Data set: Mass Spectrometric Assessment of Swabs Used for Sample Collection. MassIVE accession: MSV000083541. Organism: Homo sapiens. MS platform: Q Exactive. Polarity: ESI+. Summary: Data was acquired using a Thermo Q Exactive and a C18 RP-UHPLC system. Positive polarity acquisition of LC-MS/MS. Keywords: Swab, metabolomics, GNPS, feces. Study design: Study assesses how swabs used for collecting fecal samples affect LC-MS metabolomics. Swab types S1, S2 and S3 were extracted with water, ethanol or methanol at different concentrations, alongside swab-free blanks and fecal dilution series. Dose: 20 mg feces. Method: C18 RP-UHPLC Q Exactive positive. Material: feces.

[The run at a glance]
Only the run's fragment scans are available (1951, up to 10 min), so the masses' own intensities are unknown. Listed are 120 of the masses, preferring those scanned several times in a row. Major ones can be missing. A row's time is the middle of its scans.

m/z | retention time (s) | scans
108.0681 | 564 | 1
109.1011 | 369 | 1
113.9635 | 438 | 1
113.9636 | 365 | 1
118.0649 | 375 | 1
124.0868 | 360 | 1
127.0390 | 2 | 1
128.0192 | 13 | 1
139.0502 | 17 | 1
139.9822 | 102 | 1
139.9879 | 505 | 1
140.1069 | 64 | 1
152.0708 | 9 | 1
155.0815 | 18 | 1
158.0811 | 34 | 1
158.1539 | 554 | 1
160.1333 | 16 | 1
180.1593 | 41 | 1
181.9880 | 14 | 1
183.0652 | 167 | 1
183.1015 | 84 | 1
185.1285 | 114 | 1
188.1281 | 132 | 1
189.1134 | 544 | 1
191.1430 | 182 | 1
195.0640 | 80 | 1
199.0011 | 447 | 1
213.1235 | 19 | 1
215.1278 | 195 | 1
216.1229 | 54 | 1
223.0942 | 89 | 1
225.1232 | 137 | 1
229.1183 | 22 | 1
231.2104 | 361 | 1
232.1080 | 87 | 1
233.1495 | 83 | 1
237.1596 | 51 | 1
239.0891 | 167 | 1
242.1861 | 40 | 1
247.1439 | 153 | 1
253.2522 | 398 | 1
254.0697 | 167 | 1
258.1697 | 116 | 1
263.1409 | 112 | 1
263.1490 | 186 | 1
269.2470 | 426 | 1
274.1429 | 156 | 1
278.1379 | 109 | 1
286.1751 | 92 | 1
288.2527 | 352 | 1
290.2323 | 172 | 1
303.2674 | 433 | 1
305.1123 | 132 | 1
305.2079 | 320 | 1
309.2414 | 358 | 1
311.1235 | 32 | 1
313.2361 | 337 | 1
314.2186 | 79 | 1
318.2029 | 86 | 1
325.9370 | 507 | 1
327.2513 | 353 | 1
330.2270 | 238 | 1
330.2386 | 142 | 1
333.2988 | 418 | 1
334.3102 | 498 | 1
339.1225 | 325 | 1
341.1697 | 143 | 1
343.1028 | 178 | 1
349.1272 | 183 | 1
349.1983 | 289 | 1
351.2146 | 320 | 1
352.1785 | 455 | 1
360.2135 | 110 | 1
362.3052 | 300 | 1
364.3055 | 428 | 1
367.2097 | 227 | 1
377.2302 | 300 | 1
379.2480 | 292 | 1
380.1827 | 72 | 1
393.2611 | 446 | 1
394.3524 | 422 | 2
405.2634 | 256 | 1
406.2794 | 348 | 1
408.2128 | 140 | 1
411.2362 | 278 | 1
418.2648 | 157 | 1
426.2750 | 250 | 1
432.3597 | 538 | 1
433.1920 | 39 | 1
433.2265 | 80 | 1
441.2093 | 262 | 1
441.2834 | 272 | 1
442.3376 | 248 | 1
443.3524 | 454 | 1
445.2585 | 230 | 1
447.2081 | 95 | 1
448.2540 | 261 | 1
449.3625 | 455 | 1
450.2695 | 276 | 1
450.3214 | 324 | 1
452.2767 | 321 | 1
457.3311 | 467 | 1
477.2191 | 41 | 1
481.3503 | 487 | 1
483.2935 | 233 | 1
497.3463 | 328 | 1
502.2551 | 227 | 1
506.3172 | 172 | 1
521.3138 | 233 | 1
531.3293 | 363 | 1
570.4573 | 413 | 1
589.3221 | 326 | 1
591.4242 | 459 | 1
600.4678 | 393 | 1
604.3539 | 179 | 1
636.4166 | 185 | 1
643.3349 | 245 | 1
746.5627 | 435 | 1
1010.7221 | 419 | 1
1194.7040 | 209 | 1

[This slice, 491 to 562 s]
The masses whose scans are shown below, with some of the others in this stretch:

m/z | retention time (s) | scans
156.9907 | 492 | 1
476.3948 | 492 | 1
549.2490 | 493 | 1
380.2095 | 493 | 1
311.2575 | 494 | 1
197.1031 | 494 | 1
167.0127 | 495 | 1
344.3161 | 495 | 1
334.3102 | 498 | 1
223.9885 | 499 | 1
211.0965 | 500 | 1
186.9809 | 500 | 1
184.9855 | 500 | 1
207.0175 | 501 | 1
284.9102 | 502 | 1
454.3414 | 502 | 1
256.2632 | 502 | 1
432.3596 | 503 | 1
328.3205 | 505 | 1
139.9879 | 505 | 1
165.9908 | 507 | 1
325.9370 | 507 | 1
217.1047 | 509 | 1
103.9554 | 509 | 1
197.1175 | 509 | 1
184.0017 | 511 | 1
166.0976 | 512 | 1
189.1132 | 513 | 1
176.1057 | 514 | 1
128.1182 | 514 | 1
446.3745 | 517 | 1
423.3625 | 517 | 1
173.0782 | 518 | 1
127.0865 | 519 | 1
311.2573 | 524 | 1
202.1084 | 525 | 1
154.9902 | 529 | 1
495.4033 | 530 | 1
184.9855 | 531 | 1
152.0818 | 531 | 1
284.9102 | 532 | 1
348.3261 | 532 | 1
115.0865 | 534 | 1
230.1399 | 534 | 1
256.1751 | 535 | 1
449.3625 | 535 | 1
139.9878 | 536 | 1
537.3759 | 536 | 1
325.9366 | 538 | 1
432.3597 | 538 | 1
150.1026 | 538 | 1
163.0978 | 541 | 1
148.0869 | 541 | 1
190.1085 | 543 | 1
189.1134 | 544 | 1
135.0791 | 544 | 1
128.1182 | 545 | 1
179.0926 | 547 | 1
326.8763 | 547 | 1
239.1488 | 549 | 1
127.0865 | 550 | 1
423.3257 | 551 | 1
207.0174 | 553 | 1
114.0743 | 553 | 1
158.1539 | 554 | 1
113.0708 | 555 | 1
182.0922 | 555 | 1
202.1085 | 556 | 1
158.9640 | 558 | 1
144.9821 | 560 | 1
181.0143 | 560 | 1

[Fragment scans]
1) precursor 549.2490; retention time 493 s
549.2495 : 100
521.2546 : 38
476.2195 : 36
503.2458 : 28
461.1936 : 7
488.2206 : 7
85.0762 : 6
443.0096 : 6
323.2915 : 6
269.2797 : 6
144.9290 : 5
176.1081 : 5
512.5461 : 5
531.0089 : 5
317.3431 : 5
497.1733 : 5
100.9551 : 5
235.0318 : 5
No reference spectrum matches. No confident formula. Precursor loses CO to 521.2546, CH2O2 to 503.2458. Small ions: 85.0762 C4H9N2+.

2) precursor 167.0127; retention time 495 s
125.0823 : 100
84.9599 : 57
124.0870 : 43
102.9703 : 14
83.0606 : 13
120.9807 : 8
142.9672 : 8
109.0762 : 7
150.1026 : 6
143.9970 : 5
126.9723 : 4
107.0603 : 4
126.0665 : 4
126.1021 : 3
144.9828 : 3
Likely inorganic or metal-containing ion. A better scan would help confirm this.

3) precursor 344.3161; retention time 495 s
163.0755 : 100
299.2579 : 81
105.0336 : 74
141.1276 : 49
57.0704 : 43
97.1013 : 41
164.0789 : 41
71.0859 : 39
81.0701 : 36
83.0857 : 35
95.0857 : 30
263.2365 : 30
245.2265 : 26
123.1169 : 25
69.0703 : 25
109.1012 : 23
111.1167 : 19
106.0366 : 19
Ion formula C20H42NO3+; adduct and structure open. Likely class: Fatty Acyls.
Peaks: 57.0704 = C4H9+ | 69.0703 = C5H9+ | 71.0859 = C5H11+ | 81.0701 = C6H9+ | 83.0857 = C6H11+ | 95.0857 = C7H11+ | 97.1013 = C7H13+ | 109.1012 = C8H13+ | 111.1167 = C8H15+ | 123.1169 = C9H15+ | 141.1276 = C9H17O+ | 245.2265 = C18H29+ | 263.2365 = C18H31O+ | 299.2579 = C18H35O3+ (loss of C2H7N)

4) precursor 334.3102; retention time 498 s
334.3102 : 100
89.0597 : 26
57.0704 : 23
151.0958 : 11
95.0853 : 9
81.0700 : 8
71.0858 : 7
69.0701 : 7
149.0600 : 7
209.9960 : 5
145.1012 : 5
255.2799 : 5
Ion formula C22H40NO+; adduct and structure open. A better scan would help confirm this.
Peaks: 57.0704 = C4H9+ | 69.0701 = C5H9+ | 71.0858 = C5H11+ | 81.0700 = C6H9+ | 95.0853 = C7H11+ | 145.1012 = C11H13+ | 334.3102 = precursor

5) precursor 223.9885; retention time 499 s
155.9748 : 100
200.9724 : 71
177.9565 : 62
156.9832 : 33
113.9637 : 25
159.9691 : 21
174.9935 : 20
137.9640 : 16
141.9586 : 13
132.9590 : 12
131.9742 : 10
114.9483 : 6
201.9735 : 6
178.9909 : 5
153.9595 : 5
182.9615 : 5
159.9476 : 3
Likely inorganic or metal-containing ion.

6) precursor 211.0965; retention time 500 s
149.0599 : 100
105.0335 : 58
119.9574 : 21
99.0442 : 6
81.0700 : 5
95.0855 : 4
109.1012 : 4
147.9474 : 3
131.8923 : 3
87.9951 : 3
Tentatively 2-(2-Hydroxyethoxy)ethyl benzoate, O=C(OCCOCCO)c1ccccc1 or a related isomer (C11H14O4, [M+H]+).
Peaks: 81.0700 = C6H9+ (loss of C5H6O4) | 95.0855 = C7H11+ (loss of C4H4O4) | 99.0442 = C5H7O2+ (loss of C6H8O2) | 105.0335 = C7H5O+ (loss of C4H10O3) | 149.0599 = C9H9O2+ (loss of C2H6O2)
Ranked candidates for C11H14O4 [M+H]+: 2-(2-Hydroxyethoxy)ethyl benzoate, O=C(OCCOCCO)c1ccccc1: 0.43 | not listed: 0.57

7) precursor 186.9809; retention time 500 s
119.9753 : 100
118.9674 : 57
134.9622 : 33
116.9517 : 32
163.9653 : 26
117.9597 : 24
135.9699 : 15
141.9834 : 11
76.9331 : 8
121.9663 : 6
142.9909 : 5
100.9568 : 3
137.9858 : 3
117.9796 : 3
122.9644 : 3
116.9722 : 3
Likely inorganic or metal-containing ion.

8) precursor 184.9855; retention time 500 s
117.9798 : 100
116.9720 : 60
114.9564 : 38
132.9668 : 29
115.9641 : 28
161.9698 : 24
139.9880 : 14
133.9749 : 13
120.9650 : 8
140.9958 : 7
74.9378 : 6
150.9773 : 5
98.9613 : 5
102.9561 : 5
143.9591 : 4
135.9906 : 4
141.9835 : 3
Likely inorganic or metal-containing ion.

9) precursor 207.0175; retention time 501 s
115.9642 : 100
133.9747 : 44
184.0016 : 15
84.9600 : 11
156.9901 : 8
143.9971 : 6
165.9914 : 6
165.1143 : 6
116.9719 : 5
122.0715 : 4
Likely inorganic or metal-containing ion. A better scan would help confirm this.

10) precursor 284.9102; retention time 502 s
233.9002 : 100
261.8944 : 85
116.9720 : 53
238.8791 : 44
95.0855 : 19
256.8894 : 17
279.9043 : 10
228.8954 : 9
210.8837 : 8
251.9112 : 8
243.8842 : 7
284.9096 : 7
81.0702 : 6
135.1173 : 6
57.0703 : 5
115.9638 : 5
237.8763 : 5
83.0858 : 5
Likely inorganic or metal-containing ion.

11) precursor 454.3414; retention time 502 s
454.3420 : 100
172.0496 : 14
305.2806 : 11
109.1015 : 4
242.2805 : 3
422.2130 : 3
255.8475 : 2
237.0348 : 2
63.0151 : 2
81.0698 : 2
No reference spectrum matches. No confident formula. Small ions: 109.1015 C8H13+, 81.0698 C6H9+.

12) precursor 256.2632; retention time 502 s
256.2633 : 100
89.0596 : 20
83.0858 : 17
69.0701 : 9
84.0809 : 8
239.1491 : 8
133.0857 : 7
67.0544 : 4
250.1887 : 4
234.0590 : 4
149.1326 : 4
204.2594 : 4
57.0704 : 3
Ion formula probably C16H34NO+.

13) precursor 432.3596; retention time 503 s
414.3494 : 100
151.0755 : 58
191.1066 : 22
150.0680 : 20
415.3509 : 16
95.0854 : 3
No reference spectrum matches. Formula candidates: C26H46N3O2+ 0.74. Top candidate: [M+H]+ of C26H45N3O2. If C26H46N3O2+: assigned product ions: 414.3494 C26H44N3O+, 191.1066 C12H15O2+, 151.0755 C9H11O2+. Precursor loses H2O to 414.3494.

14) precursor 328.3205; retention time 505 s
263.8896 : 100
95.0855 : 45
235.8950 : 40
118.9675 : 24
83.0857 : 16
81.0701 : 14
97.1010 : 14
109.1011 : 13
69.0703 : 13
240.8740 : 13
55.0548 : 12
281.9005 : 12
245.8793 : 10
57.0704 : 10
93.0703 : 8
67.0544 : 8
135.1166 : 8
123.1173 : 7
Ion C20H42NO2+, likely [M+NH4]+ of C20H38O2; structure open. Some main peaks are unassigned, so the spectrum may be mixed.

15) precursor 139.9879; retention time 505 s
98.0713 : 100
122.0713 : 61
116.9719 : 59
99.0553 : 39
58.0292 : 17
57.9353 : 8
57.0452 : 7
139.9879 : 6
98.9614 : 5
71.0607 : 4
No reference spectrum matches. No confident formula.

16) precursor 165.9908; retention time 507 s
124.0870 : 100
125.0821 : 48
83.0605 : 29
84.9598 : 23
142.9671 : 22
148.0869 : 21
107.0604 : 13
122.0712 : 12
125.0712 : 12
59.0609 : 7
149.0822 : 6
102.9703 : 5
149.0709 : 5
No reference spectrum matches. No confident formula.

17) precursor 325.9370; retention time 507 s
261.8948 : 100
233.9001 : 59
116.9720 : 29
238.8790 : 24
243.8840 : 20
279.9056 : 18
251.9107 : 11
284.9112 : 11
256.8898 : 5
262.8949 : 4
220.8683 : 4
Likely inorganic or metal-containing ion.

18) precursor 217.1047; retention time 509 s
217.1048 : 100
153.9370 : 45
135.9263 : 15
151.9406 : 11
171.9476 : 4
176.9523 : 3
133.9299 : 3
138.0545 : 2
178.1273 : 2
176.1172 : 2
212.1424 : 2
Likely inorganic or metal-containing ion.

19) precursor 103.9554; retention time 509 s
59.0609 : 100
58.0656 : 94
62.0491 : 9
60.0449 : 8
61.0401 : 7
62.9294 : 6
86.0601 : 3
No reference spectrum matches. No confident formula.

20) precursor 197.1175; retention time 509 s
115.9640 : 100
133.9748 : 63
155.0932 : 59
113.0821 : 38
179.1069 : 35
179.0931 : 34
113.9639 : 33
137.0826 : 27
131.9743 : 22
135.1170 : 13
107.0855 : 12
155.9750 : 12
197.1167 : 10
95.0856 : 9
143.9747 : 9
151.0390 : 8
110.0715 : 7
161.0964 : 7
Ion formula C11H17O3+; adduct and structure open. Some main peaks are unassigned, so the spectrum may be mixed.

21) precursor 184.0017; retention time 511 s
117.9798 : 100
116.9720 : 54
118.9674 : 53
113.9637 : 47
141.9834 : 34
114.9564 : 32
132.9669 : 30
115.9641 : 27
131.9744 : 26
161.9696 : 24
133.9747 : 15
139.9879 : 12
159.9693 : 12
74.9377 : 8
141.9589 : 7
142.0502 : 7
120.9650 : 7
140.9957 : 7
Likely inorganic or metal-containing ion.

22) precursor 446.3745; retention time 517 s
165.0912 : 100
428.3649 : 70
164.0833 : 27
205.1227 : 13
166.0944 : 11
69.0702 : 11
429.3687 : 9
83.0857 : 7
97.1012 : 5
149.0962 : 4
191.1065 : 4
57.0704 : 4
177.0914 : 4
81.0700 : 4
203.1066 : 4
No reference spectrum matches. Formula candidates: C27H48N3O2+ 0.88. Top candidate: [M+H]+ of C27H47N3O2. If C27H48N3O2+: assigned ions: 428.3649 C27H46N3O+, 205.1227 C13H17O2+, 191.1065 C12H15O2+, 165.0912 C10H13O2+, 149.0962 C10H13O+, 97.1012 C7H13+, 83.0857 C6H11+, 69.0702 C5H9+, 57.0704 C4H9+. Precursor loses H2O to 428.3649.

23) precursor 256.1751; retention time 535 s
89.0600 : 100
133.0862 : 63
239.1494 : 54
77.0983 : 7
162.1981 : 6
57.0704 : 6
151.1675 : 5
[M+NH4]+ of C10H22O6; probably pentaethylene glycol, OCCOCCOCCOCCOCCO or a near isomer. Likely class: Organooxygen compounds.
Peaks: 57.0704 = C4H9+ | 89.0600 = C4H9O2+ | 133.0862 = C6H13O3+ | 239.1494 = C10H23O6+ (loss of NH3)
Ranked candidates for C10H22O6 [M+NH4]+: pentaethylene glycol, OCCOCCOCCOCCOCCO: 0.45 | not listed: 0.55

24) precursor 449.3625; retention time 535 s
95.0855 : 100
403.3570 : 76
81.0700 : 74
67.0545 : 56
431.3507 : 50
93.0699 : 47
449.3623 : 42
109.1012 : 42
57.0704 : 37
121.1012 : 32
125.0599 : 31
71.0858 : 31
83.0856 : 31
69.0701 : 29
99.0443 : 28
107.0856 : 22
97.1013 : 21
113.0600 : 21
Ion formula probably C28H49O4+. A better scan would help confirm this.
Peaks: 57.0704 = C4H9+ | 67.0545 = C5H7+ | 69.0701 = C5H9+ | 71.0858 = C5H11+ | 81.0700 = C6H9+ | 83.0856 = C6H11+ | 93.0699 = C7H9+ | 95.0855 = C7H11+ | 97.1013 = C7H13+ | 99.0443 = C5H7O2+ | 107.0856 = C8H11+ | 109.1012 = C8H13+ | 113.0600 = C6H9O2+ | 121.1012 = C9H13+ | 125.0599 = C7H9O2+ | 403.3570 = C27H47O2+ (loss of CH2O2) | 431.3507 = C28H47O3+ (loss of H2O) | 449.3623 = precursor

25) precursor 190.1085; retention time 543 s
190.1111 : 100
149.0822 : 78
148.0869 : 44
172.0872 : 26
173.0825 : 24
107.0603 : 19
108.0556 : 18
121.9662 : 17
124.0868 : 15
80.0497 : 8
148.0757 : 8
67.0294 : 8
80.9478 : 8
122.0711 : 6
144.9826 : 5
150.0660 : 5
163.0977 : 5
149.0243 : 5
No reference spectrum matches. No confident formula. Precursor loses NH3 to 173.0825. Small ions: 122.0711 C6H8N3+, 107.0603 C6H7N2+, 67.0294 C3H3N2+.

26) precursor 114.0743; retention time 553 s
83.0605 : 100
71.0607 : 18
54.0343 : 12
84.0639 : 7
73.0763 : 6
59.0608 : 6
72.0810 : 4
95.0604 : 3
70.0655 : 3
Ion formula C5H9N2O+; adduct and structure open. The selected precursor is its M+1 isotope peak.

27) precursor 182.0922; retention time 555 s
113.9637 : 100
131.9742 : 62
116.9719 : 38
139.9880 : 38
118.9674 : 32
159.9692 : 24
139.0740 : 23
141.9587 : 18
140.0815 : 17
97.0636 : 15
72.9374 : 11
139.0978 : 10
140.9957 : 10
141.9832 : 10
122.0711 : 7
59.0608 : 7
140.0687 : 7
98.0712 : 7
Ion formula probably C8H12N3O2+. This spectrum alone may not be enough to confirm it. Some main peaks are unassigned, so the spectrum may be mixed.

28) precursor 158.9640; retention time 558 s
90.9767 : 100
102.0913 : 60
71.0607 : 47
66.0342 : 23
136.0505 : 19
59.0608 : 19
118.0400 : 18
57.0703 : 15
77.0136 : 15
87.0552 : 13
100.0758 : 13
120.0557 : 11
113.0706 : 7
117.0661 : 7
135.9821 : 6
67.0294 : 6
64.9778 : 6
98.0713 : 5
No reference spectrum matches. No confident formula.

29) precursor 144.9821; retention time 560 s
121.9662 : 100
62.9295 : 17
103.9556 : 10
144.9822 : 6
Likely inorganic or metal-containing ion.

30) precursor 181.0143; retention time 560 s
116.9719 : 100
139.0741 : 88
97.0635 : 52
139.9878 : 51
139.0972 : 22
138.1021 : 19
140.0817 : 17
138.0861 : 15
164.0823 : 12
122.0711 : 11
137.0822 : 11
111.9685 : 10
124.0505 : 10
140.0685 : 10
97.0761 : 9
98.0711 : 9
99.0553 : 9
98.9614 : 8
Likely nickel adduct ion: NiC6H9N3+.

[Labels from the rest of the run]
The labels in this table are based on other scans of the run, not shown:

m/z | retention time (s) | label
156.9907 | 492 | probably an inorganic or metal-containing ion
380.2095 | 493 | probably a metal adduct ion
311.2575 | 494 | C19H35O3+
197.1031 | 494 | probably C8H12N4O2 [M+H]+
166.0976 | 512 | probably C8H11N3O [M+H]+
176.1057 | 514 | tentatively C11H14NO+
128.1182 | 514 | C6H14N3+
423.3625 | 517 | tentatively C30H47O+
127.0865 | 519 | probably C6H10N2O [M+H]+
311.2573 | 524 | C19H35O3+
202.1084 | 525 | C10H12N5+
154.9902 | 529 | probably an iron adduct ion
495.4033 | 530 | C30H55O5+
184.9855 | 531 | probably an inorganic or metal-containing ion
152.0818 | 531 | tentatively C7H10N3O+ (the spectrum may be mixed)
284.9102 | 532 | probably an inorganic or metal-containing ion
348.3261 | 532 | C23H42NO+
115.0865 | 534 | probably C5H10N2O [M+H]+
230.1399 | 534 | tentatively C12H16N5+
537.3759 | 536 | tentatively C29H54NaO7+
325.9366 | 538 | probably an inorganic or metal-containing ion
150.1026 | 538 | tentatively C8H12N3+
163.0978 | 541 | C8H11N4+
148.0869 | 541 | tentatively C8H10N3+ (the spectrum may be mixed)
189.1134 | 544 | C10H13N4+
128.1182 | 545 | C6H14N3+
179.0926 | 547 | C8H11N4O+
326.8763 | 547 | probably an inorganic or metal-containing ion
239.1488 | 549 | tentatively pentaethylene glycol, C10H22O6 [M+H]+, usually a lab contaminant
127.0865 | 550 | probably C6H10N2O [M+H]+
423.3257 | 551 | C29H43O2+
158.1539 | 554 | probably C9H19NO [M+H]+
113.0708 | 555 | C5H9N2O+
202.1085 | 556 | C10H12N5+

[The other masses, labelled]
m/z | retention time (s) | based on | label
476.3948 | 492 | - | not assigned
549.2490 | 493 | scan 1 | not assigned
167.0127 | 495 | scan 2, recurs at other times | probably an inorganic or metal-containing ion (perhaps background, or a peak's tail)
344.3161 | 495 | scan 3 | C20H42NO3+
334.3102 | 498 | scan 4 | probably C22H40NO+
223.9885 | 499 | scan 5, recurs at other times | probably an inorganic or metal-containing ion (perhaps background, or a peak's tail)
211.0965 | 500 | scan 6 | tentatively 2-(2-Hydroxyethoxy)ethyl benzoate or an isomer, C11H14O4 [M+H]+, usually a lab contaminant
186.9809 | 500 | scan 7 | probably an inorganic or metal-containing ion
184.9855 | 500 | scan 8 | probably an inorganic or metal-containing ion
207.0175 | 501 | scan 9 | probably an inorganic or metal-containing ion
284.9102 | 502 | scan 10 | probably an inorganic or metal-containing ion
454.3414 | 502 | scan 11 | not assigned
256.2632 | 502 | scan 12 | tentatively C16H34NO+
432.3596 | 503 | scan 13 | not assigned
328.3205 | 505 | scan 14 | probably C20H38O2 [M+NH4]+ (the spectrum may be mixed)
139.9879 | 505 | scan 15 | not assigned
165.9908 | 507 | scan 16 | not assigned
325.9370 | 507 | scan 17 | probably an inorganic or metal-containing ion
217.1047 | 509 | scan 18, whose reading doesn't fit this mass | not assigned
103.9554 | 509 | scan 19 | not assigned
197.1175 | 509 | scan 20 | probably C11H17O3+ (the spectrum may be mixed)
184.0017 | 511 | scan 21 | probably an inorganic or metal-containing ion
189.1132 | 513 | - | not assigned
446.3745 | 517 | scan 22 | not assigned
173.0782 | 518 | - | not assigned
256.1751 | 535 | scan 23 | likely pentaethylene glycol or an isomer, C10H22O6 [M+NH4]+, usually a lab contaminant
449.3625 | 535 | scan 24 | tentatively C28H49O4+
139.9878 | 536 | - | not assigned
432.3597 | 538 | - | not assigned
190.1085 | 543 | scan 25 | not assigned
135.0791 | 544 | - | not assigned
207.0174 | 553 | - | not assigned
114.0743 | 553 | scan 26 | perhaps an isotope peak of C5H9N2O+
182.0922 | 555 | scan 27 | tentatively C8H12N3O2+ (the spectrum may be mixed)
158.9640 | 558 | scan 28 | not assigned
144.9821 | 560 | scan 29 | probably an inorganic or metal-containing ion
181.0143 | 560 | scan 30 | probably a nickel adduct ion